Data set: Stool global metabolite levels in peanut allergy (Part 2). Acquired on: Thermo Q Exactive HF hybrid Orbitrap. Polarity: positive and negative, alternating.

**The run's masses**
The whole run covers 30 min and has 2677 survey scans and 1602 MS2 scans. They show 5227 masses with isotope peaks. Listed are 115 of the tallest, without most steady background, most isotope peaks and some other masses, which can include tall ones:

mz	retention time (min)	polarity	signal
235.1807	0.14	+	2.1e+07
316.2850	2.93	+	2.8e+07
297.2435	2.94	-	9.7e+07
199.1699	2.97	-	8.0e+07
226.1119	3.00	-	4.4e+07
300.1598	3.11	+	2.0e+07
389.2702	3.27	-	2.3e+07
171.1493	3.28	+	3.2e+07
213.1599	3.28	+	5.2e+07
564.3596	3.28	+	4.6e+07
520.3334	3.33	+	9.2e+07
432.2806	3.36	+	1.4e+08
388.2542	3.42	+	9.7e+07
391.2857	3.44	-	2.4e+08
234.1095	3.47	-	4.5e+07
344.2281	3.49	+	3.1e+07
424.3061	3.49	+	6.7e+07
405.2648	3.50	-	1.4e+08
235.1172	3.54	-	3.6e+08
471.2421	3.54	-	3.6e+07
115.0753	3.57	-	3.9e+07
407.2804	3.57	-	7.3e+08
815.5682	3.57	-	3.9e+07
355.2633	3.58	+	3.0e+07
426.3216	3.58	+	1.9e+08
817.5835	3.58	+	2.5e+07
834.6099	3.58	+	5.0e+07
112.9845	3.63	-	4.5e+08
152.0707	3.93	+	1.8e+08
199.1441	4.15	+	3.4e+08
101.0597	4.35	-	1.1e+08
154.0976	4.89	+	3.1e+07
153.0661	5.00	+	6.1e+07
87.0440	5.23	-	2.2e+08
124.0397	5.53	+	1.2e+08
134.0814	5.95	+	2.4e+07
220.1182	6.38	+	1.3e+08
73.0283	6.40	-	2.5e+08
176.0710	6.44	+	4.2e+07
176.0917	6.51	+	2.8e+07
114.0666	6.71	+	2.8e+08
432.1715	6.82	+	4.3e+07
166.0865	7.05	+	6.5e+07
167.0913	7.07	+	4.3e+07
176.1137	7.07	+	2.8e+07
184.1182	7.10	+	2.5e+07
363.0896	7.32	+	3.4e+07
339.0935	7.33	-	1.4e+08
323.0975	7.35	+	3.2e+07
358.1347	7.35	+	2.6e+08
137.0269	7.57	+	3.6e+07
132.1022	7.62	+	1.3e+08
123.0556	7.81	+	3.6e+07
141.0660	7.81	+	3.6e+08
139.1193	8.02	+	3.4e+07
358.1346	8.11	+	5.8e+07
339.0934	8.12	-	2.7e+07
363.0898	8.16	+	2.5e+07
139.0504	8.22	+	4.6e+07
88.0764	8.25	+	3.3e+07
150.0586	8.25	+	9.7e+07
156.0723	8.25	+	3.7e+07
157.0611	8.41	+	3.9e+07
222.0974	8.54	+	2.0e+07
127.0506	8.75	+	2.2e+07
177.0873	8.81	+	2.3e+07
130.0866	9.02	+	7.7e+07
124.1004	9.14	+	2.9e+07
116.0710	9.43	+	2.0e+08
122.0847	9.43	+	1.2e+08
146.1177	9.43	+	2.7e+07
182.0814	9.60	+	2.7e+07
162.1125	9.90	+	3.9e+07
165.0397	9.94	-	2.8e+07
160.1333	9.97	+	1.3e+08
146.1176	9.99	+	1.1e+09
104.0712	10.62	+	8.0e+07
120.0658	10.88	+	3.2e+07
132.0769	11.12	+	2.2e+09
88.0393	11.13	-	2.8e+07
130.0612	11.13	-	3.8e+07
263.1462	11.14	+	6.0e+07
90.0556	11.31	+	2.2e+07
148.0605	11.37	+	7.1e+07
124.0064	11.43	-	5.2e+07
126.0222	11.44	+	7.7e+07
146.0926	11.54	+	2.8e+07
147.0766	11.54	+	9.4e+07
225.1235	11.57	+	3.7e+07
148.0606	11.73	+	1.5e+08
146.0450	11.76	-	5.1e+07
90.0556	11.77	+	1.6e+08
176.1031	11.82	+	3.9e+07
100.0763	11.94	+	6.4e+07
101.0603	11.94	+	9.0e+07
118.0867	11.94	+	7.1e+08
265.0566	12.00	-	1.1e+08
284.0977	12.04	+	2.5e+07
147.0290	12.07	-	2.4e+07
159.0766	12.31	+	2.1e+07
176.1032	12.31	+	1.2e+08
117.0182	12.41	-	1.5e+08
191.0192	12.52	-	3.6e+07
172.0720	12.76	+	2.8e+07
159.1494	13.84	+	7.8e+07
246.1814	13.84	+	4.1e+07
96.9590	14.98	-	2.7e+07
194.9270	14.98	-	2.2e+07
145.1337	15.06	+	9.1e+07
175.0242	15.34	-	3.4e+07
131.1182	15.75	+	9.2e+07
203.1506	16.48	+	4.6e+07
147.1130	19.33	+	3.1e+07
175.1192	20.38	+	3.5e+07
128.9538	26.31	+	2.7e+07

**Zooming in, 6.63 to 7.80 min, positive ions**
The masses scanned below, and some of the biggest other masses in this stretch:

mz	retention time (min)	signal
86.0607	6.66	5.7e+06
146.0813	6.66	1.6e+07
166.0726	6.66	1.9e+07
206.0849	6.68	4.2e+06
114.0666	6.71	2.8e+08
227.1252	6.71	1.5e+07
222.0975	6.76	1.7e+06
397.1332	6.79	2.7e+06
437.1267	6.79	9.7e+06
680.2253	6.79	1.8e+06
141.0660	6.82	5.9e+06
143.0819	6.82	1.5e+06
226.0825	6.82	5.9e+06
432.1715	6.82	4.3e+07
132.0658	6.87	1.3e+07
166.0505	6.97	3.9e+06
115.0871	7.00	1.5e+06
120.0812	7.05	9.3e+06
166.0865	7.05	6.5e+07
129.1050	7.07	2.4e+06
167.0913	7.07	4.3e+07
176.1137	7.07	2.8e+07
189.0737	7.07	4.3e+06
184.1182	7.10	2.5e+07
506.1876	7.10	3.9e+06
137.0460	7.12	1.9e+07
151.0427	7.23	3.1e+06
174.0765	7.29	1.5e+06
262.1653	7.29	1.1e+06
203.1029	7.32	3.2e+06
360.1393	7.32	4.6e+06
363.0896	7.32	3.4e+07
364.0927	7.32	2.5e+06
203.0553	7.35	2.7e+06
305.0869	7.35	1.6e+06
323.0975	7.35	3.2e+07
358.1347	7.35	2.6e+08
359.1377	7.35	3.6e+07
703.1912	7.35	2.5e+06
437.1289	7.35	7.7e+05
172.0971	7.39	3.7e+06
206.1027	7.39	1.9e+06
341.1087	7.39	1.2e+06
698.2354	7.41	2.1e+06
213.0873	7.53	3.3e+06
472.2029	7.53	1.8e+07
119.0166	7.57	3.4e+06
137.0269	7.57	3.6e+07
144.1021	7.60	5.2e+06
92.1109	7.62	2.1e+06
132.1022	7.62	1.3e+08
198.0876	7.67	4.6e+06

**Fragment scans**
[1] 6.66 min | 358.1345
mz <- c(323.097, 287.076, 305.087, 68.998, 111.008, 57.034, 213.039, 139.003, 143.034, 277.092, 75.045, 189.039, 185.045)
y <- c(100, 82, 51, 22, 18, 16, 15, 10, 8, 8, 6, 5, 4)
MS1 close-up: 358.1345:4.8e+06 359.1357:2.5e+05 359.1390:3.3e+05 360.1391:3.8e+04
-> Tentatively O=C(CC(O)(CC(=O)OCC(O)CO)C(=O)O)OCC(O)CO or a related isomer (C12H20O11, [M+NH4]+).
Fragment ions: 57.034 C3H5O+; 68.998 C3HO2+; 75.045 C3H7O2+; 111.008 C5H3O3+; 143.034 C6H7O4+; 185.045 C8H9O5+; 189.039 C7H9O6+; 213.039 C9H9O6+; 277.092 C11H17O8+; 287.076 C12H15O8+; 305.087 C12H17O9+; 323.097 C12H19O10+
Candidates for C12H20O11 [M+NH4]+, with the chance of each: 0.33 O=C(CC(O)(CC(=O)OCC(O)CO)C(=O)O)OCC(O)CO; 0.12 O=C(O)CC(O)(CC(=O)OCC(O)CO)C(=O)OCC(O)CO; 0.55 something else

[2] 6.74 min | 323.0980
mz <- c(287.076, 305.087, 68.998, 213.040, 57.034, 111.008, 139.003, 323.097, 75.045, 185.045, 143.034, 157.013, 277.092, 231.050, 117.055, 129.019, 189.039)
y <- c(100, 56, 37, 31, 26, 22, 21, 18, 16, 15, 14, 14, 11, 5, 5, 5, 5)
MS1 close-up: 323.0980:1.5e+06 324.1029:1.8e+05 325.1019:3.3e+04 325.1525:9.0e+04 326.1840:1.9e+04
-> Elutes with scan 1, and together they fit one molecule, C12H20O11, as [M+NH4]+ there and [M+H-H2O]+ here. That would make the ion C12H19O10+.
Fragment ions: 57.034 C3H5O+; 68.998 C3HO2+; 75.045 C3H7O2+; 111.008 C5H3O3+; 117.055 C5H9O3+; 129.019 C5H5O4+; 143.034 C6H7O4+; 157.013 C6H5O5+; 185.045 C8H9O5+; 189.039 C7H9O6+; 213.040 C9H9O6+; 231.050 C9H11O7+; 277.092 C11H17O8+; 287.076 C12H15O8+; 305.087 C12H17O9+; 323.097 C12H19O10+ precursor

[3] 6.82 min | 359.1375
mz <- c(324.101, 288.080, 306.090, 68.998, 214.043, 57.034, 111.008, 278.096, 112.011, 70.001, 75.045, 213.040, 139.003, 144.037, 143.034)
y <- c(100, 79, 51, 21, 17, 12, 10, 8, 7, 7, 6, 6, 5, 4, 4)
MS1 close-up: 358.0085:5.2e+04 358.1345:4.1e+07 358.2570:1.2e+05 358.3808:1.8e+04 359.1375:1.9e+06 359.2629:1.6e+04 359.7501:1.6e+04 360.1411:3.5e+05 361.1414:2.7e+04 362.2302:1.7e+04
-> Ion formula probably C12H24NO11+. What was isolated is the M+1 isotope of that ion.

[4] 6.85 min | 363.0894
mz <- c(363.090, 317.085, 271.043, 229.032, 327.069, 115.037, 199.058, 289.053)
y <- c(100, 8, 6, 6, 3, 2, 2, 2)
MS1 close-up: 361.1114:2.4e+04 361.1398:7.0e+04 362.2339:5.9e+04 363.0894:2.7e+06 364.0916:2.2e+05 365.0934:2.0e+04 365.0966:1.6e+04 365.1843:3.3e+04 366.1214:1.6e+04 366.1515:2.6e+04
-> Elutes with scan 1, and together they fit one molecule, C12H20O11, as [M+NH4]+ there and [M+Na]+ here. So this ion is probably C12H20NaO11+.
Fragment ions: 115.037 C3H8NaO3+; 199.058 C7H12NaO5+; 229.032 C7H10NaO7+; 271.043 C9H12NaO8+; 317.085 C11H18NaO9+; 363.090 C12H20NaO11+ precursor

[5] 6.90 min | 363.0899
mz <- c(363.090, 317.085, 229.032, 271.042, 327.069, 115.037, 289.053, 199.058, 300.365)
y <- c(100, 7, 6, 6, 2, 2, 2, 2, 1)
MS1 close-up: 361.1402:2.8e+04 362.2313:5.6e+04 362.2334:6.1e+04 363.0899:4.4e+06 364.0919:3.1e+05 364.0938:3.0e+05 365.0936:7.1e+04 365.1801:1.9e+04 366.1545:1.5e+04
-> This mass peaks at the same time as that of scan 1, and together they fit one molecule, C12H20O11, as [M+NH4]+ there and [M+Na]+ here. That would make the ion C12H20NaO11+.
Fragment ions: 115.037 C3H8NaO3+; 199.058 C7H12NaO5+; 229.032 C7H10NaO7+; 271.042 C9H12NaO8+; 289.053 C9H14NaO9+; 317.085 C11H18NaO9+; 363.090 C12H20NaO11+ precursor

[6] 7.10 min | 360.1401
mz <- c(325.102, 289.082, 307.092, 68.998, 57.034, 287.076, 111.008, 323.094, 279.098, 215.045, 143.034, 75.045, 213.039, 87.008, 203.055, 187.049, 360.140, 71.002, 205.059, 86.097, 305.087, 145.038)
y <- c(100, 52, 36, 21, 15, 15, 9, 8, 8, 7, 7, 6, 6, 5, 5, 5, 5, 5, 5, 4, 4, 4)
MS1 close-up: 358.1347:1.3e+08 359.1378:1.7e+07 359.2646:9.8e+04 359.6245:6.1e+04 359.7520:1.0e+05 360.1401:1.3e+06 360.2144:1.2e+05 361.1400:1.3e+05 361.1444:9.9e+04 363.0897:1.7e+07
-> By mass alone: 111.008 C5H3O3+, 75.045 C3H7O2+.

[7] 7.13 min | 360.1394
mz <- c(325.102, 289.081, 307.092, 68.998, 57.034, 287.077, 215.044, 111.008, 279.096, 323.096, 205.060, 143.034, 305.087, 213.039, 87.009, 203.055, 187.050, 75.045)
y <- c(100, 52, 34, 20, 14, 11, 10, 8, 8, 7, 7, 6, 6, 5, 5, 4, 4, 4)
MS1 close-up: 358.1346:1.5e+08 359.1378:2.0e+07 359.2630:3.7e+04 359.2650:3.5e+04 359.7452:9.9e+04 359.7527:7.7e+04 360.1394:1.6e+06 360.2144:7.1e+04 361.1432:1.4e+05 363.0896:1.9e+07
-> Losses from the precursor: H2O + NH3 to 325.102. By mass alone: 111.008 C5H3O3+.

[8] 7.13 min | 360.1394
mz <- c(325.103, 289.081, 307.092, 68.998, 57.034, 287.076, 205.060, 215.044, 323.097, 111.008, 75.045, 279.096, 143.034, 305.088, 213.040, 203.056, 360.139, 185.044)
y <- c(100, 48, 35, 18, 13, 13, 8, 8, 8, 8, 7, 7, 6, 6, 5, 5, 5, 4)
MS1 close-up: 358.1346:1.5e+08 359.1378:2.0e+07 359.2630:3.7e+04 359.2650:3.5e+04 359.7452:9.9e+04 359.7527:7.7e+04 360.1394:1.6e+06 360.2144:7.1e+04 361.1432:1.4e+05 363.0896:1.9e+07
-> Losses from the precursor: H2O + NH3 to 325.103. By mass alone: 111.008 C5H3O3+, 75.045 C3H7O2+.

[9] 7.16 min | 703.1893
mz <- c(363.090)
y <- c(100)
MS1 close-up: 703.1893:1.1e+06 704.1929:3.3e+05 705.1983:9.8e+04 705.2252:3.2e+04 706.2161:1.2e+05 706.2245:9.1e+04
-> This mass peaks at the same time as that of scan 1, and together they fit one molecule, C12H20O11, as [M+NH4]+ there and [2M+Na]+ here. From this scan alone: Tentative formulas, best first: C24H40NaO22+, score 0.18.

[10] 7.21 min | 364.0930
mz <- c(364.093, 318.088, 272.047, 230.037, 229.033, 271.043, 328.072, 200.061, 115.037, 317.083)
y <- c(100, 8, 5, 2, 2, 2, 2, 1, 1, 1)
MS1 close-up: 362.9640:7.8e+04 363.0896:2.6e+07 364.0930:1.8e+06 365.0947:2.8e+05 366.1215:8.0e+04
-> Losses from the precursor: 2 H2O to 328.072, CH2O2 to 318.088.

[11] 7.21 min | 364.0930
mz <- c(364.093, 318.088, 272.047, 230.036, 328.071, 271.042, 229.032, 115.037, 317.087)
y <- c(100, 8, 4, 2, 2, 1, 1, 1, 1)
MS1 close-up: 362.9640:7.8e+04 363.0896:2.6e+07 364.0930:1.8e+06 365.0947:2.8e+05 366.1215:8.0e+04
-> Losses from the precursor: CH2O2 to 318.088. Tentative formulas, best first: C15H20NNaO6P+, score 0.21.

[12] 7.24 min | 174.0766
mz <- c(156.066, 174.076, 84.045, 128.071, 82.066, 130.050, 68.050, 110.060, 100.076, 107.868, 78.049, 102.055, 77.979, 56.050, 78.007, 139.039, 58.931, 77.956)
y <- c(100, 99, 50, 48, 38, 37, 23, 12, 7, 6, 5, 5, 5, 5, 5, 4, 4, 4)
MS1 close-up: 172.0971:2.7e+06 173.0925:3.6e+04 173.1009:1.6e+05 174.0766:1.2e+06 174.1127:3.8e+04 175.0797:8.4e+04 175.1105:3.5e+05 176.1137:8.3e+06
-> Ion formula C7H12NO4+; adduct and structure open.
Fragment ions: 56.050 C3H6N+; 68.050 C4H6N+; 82.066 C5H8N+; 84.045 C4H6NO+; 100.076 C5H10NO+; 102.055 C4H8NO2+; 110.060 C6H8NO+; 128.071 C6H10NO2+; 130.050 C5H8NO3+; 139.039 C7H7O3+; 156.066 C7H10NO3+; 174.076 C7H12NO4+ precursor
Candidates for C7H11NO4 [M+H]+, with the chance of each: 0.16 1-(2-hydroxyethyl)-5-oxopyrrolidine-2-carboxylic acid, O=C(O)C1CCC(=O)N1CCO; 0.04 4-amino-5,6-dioxoheptanoic acid, CC(=O)C(=O)C(N)CCC(=O)O; 0.03 CC(=O)C(=O)NCCCC(=O)O (in silico); 0.77 something else

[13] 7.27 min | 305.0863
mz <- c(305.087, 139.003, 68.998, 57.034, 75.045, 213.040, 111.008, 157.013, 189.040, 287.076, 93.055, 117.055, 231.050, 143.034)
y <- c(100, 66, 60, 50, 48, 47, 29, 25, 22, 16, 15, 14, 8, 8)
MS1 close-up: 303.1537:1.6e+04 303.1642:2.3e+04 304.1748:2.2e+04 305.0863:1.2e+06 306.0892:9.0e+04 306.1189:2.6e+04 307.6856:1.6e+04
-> This mass peaks at the same time as that of scan 1, and together they fit one molecule, C12H20O11, as [M+NH4]+ there and [M+H-2H2O]+ here. So this ion is probably C12H17O9+.
Fragment ions: 57.034 C3H5O+; 68.998 C3HO2+; 75.045 C3H7O2+; 93.055 C3H9O3+; 111.008 C5H3O3+; 117.055 C5H9O3+; 143.034 C6H7O4+; 157.013 C6H5O5+; 189.040 C7H9O6+; 213.040 C9H9O6+; 231.050 C9H11O7+; 287.076 C12H15O8+; 305.087 C12H17O9+ precursor
Candidates for C12H16O9 [M+H]+, with the chance of each: 0.08 O=C(CC(O)(CC(=O)OCC1CO1)C(=O)O)OCC1CO1; 0.03 O=C(O)CC(O)(CC(=O)OCC1CO1)C(=O)OCC1CO1; 0.03 bis(2,3-dihydroxypropyl) furan-2,5-dicarboxylate, O=C(OCC(O)CO)c1ccc(C(=O)OCC(O)CO)o1; 0.86 something else

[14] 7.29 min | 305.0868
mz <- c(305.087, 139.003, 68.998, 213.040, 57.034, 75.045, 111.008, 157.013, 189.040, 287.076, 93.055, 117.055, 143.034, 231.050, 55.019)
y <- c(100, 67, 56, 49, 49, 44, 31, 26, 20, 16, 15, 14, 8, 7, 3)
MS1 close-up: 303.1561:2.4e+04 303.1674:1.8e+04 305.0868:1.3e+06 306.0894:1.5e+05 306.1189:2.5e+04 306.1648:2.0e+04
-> This mass peaks at the same time as that of scan 1, and the two masses fit one molecule, C12H20O11, as [M+NH4]+ there and [M+H-2H2O]+ here. That would make the ion C12H17O9+.
Fragment ions: 55.019 C3H3O+; 57.034 C3H5O+; 68.998 C3HO2+; 75.045 C3H7O2+; 93.055 C3H9O3+; 111.008 C5H3O3+; 117.055 C5H9O3+; 143.034 C6H7O4+; 157.013 C6H5O5+; 189.040 C7H9O6+; 213.040 C9H9O6+; 231.050 C9H11O7+; 287.076 C12H15O8+; 305.087 C12H17O9+ precursor

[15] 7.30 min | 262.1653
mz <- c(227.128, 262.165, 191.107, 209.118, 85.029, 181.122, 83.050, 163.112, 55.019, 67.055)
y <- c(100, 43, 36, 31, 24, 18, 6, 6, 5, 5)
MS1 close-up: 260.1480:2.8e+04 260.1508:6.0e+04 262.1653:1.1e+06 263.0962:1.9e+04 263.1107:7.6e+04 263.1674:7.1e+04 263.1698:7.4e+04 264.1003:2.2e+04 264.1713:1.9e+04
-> Likely formula C12H20O5 ([M+NH4]+, ion C12H24NO5+).
Fragment ions: 55.019 C3H3O+; 67.055 C5H7+; 83.050 C5H7O+; 85.029 C4H5O2+; 163.112 C11H15O+; 181.122 C11H17O2+; 191.107 C12H15O2+; 209.118 C12H17O3+; 227.128 C12H19O4+; 262.165 C12H24NO5+ precursor

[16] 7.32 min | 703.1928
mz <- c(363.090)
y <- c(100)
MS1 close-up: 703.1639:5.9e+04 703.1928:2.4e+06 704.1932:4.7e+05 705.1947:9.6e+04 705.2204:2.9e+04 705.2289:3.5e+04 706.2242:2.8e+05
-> This mass peaks at the same time as that of scan 1, and together they fit one molecule, C12H20O11, as [M+NH4]+ there and [2M+Na]+ here. The ion is then C24H40NaO22+.
Fragment ions: 363.090 C12H20NaO11+

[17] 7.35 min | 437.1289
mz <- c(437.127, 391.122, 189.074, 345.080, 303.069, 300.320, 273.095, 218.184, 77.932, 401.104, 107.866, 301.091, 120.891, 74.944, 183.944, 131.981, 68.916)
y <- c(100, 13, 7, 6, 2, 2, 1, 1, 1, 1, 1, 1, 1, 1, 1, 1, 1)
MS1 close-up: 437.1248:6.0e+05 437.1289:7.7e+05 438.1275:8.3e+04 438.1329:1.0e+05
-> Likely formula C15H26O13 ([M+Na]+, ion C15H26NaO13+).
Fragment ions: 189.074 C6H14NaO5+; 273.095 C10H18NaO7+; 301.091 C11H18NaO8+; 303.069 C10H16NaO9+; 345.080 C12H18NaO10+; 391.122 C14H24NaO11+; 437.127 C15H26NaO13+ precursor

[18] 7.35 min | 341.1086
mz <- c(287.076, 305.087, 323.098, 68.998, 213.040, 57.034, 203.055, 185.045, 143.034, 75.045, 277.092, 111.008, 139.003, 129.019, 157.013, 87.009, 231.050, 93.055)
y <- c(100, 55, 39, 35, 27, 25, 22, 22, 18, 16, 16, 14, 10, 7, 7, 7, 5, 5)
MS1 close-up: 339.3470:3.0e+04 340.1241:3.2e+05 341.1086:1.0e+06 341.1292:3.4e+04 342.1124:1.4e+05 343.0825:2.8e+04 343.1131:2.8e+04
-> This mass peaks at the same time as that of scan 1, and the two masses fit one molecule, C12H20O11, as [M+NH4]+ there and [M+H]+ here. Tentatively O=C(CC(O)(CC(=O)OCC(O)CO)C(=O)O)OCC(O)CO or a related isomer (C12H20O11, [M+H]+).
Fragment ions: 57.034 C3H5O+; 68.998 C3HO2+; 75.045 C3H7O2+; 87.009 C3H3O3+; 93.055 C3H9O3+; 111.008 C5H3O3+; 129.019 C5H5O4+; 143.034 C6H7O4+; 157.013 C6H5O5+; 185.045 C8H9O5+; 203.055 C8H11O6+; 213.040 C9H9O6+; 231.050 C9H11O7+; 277.092 C11H17O8+; 287.076 C12H15O8+; 305.087 C12H17O9+; 323.098 C12H19O10+
Candidates for C12H20O11 [M+H]+, with the chance of each: 0.31 O=C(CC(O)(CC(=O)OCC(O)CO)C(=O)O)OCC(O)CO; 0.26 O=C(O)CC(O)(CC(=O)OCC(O)CO)C(=O)OCC(O)CO; 0.43 something else

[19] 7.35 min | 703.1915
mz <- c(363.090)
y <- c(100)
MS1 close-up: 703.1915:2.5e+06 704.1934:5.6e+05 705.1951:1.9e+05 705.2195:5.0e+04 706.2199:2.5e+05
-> This mass peaks at the same time as that of scan 1, and the two masses fit one molecule, C12H20O11, as [M+NH4]+ there and [2M+Na]+ here. The ion is then C24H40NaO22+.
Fragment ions: 363.090 C12H20NaO11+

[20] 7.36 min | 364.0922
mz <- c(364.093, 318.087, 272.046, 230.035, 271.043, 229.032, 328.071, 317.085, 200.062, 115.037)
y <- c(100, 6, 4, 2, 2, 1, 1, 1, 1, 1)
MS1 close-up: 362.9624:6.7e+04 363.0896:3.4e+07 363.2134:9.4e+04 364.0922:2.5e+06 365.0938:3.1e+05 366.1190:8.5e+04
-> Losses from the precursor: 2 H2O to 328.071, CH2O2 to 318.087.

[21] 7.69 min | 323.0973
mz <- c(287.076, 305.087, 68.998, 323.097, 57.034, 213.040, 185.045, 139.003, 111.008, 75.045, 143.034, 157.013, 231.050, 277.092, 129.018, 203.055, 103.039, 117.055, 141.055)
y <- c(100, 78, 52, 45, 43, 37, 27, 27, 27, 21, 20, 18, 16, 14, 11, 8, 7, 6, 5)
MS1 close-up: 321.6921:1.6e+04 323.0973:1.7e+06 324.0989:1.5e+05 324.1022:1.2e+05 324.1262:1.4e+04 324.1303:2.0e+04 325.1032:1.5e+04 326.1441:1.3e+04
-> This mass peaks at the same time as that of scan 1, and the two masses fit one molecule, C12H20O11, as [M+NH4]+ there and [M+H-H2O]+ here. So this ion is probably C12H19O10+.
Fragment ions: 57.034 C3H5O+; 68.998 C3HO2+; 75.045 C3H7O2+; 103.039 C4H7O3+; 111.008 C5H3O3+; 117.055 C5H9O3+; 129.018 C5H5O4+; 141.055 C7H9O3+; 143.034 C6H7O4+; 157.013 C6H5O5+; 185.045 C8H9O5+; 203.055 C8H11O6+; 213.040 C9H9O6+; 231.050 C9H11O7+; 277.092 C11H17O8+; 287.076 C12H15O8+; 305.087 C12H17O9+; 323.097 C12H19O10+ precursor

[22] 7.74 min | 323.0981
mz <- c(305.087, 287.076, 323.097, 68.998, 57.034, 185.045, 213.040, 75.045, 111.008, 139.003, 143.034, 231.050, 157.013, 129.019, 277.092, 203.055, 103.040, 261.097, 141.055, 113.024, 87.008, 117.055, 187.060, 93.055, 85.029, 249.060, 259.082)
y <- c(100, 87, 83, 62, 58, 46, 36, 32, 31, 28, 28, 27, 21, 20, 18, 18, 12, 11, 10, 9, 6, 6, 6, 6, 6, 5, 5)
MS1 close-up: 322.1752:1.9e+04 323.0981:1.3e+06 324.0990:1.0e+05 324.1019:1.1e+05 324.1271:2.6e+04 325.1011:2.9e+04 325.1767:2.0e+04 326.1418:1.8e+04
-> This mass peaks at the same time as that of scan 1, and together they fit one molecule, C12H20O11, as [M+NH4]+ there and [M+H-H2O]+ here. So this ion is probably C12H19O10+.
Fragment ions: 57.034 C3H5O+; 68.998 C3HO2+; 75.045 C3H7O2+; 85.029 C4H5O2+; 87.008 C3H3O3+; 93.055 C3H9O3+; 103.040 C4H7O3+; 111.008 C5H3O3+; 113.024 C5H5O3+; 117.055 C5H9O3+; 129.019 C5H5O4+; 141.055 C7H9O3+; 143.034 C6H7O4+; 157.013 C6H5O5+; 185.045 C8H9O5+; 187.060 C8H11O5+; 203.055 C8H11O6+; 213.040 C9H9O6+; 231.050 C9H11O7+; 259.082 C11H15O7+; 261.097 C11H17O7+; 277.092 C11H17O8+; 287.076 C12H15O8+; 305.087 C12H17O9+; 323.097 C12H19O10+ precursor

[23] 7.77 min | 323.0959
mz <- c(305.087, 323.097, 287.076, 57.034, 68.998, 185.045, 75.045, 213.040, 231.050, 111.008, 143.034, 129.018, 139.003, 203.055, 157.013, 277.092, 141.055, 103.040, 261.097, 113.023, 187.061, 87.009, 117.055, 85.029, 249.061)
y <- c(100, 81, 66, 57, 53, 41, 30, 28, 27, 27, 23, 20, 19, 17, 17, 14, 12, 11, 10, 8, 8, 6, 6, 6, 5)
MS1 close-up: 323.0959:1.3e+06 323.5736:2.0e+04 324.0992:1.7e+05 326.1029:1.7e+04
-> This mass peaks at the same time as that of scan 1, and the two masses fit one molecule, C12H20O11, as [M+NH4]+ there and [M+H-H2O]+ here. That would make the ion C12H19O10+.
Fragment ions: 57.034 C3H5O+; 68.998 C3HO2+; 75.045 C3H7O2+; 85.029 C4H5O2+; 87.009 C3H3O3+; 103.040 C4H7O3+; 111.008 C5H3O3+; 113.023 C5H5O3+; 117.055 C5H9O3+; 129.018 C5H5O4+; 141.055 C7H9O3+; 143.034 C6H7O4+; 157.013 C6H5O5+; 185.045 C8H9O5+; 187.061 C8H11O5+; 203.055 C8H11O6+; 213.040 C9H9O6+; 231.050 C9H11O7+; 249.061 C9H13O8+; 261.097 C11H17O7+; 277.092 C11H17O8+; 287.076 C12H15O8+; 305.087 C12H17O9+; 323.097 C12H19O10+ precursor
Candidates, with the chance of each: 0.10 O=C(CC(O)(CC(=O)OCC(O)CO)C(=O)O)OCC(O)CO as [M+H-H2O]+; 0.09 O=C(O)CC(O)(CC(=O)OCC(O)CO)C(=O)OCC(O)CO as [M+H-H2O]+; 0.04 O=C(CC1(O)CC(=O)OCC(CO)OC1=O)OCC(O)CO as [M+H]+ (in silico); 0.77 something else

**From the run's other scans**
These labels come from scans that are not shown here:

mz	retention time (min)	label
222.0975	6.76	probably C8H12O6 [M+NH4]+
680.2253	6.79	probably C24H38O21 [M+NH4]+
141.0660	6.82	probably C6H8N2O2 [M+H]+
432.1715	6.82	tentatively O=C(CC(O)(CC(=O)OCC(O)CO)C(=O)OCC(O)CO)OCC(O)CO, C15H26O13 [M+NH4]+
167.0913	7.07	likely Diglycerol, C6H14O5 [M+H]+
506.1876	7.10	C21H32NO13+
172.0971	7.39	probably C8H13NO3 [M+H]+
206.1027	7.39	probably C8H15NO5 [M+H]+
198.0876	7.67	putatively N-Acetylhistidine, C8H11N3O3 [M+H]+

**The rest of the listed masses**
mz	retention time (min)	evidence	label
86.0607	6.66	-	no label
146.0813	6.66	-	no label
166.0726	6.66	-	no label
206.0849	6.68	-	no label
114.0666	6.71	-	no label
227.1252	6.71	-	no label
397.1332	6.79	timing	probably [M+H-H2O]+ of the molecule that gives 432.1715 (C15H26O13)
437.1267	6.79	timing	probably [M+Na]+ of the molecule that gives 432.1715 (C15H26O13)
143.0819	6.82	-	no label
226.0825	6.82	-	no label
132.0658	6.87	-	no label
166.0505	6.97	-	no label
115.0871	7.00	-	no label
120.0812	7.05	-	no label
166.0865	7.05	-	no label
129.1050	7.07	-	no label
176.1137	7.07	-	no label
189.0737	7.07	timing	probably [M+Na]+ of the molecule that gives 167.0913 (likely Diglycerol)
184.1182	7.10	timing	probably [M+NH4]+ of the molecule that gives 167.0913 (likely Diglycerol)
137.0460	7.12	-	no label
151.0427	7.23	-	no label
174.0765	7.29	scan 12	C7H12NO4+
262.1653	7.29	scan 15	probably C12H20O5 [M+NH4]+
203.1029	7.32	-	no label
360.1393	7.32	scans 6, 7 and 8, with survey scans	probably an isotope peak of 358.1347
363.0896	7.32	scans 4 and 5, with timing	probably [M+Na]+ of the molecule that gives 358.1347 (tentatively O=C(CC(O)(CC(=O)OCC(O)CO)C(=O)O)OCC(O)CO or an isomer)
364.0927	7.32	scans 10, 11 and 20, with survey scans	probably an isotope peak of 363.0896
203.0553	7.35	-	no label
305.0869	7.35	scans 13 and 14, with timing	probably [M+H-2H2O]+ of the molecule that gives 358.1347 (tentatively O=C(CC(O)(CC(=O)OCC(O)CO)C(=O)O)OCC(O)CO or an isomer)
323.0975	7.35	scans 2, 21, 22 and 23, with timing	probably [M+H-H2O]+ of the molecule that gives 358.1347 (tentatively O=C(CC(O)(CC(=O)OCC(O)CO)C(=O)O)OCC(O)CO or an isomer)
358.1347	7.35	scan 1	tentatively O=C(CC(O)(CC(=O)OCC(O)CO)C(=O)O)OCC(O)CO or an isomer, C12H20O11 [M+NH4]+
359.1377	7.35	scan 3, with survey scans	probably an isotope peak of 358.1347
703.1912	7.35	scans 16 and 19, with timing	probably [2M+Na]+ of the molecule that gives 358.1347 (tentatively O=C(CC(O)(CC(=O)OCC(O)CO)C(=O)O)OCC(O)CO or an isomer)
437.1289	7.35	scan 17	probably C15H26O13 [M+Na]+
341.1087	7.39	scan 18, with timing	probably [M+H]+ of the molecule that gives 358.1347 (tentatively O=C(CC(O)(CC(=O)OCC(O)CO)C(=O)O)OCC(O)CO or an isomer)
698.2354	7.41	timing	probably [2M+NH4]+ of the molecule that gives 358.1347 (tentatively O=C(CC(O)(CC(=O)OCC(O)CO)C(=O)O)OCC(O)CO or an isomer)
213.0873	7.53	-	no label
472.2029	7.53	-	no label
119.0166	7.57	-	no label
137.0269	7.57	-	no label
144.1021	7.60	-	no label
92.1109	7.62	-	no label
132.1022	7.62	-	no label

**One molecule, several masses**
- At 6.82 min, 3 masses probably come from one molecule, tentatively O=C(CC(O)(CC(=O)OCC(O)CO)C(=O)OCC(O)CO)OCC(O)CO (C15H26O13): 432.1715 [M+NH4]+, 437.1267 [M+Na]+ and 397.1332 [M+H-H2O]+.
- At 7.07 min, 3 masses probably come from one molecule, likely Diglycerol (C6H14O5): 167.0913 [M+H]+, 189.0737 [M+Na]+ and 184.1182 [M+NH4]+.
- At 7.35 min, 7 masses probably come from one molecule, tentatively O=C(CC(O)(CC(=O)OCC(O)CO)C(=O)O)OCC(O)CO or an isomer (C12H20O11): 358.1347 [M+NH4]+, 341.1087 [M+H]+, 363.0896 [M+Na]+, 323.0975 [M+H-H2O]+, 305.0869 [M+H-2H2O]+, 703.1912 [2M+Na]+ and 698.2354 [2M+NH4]+.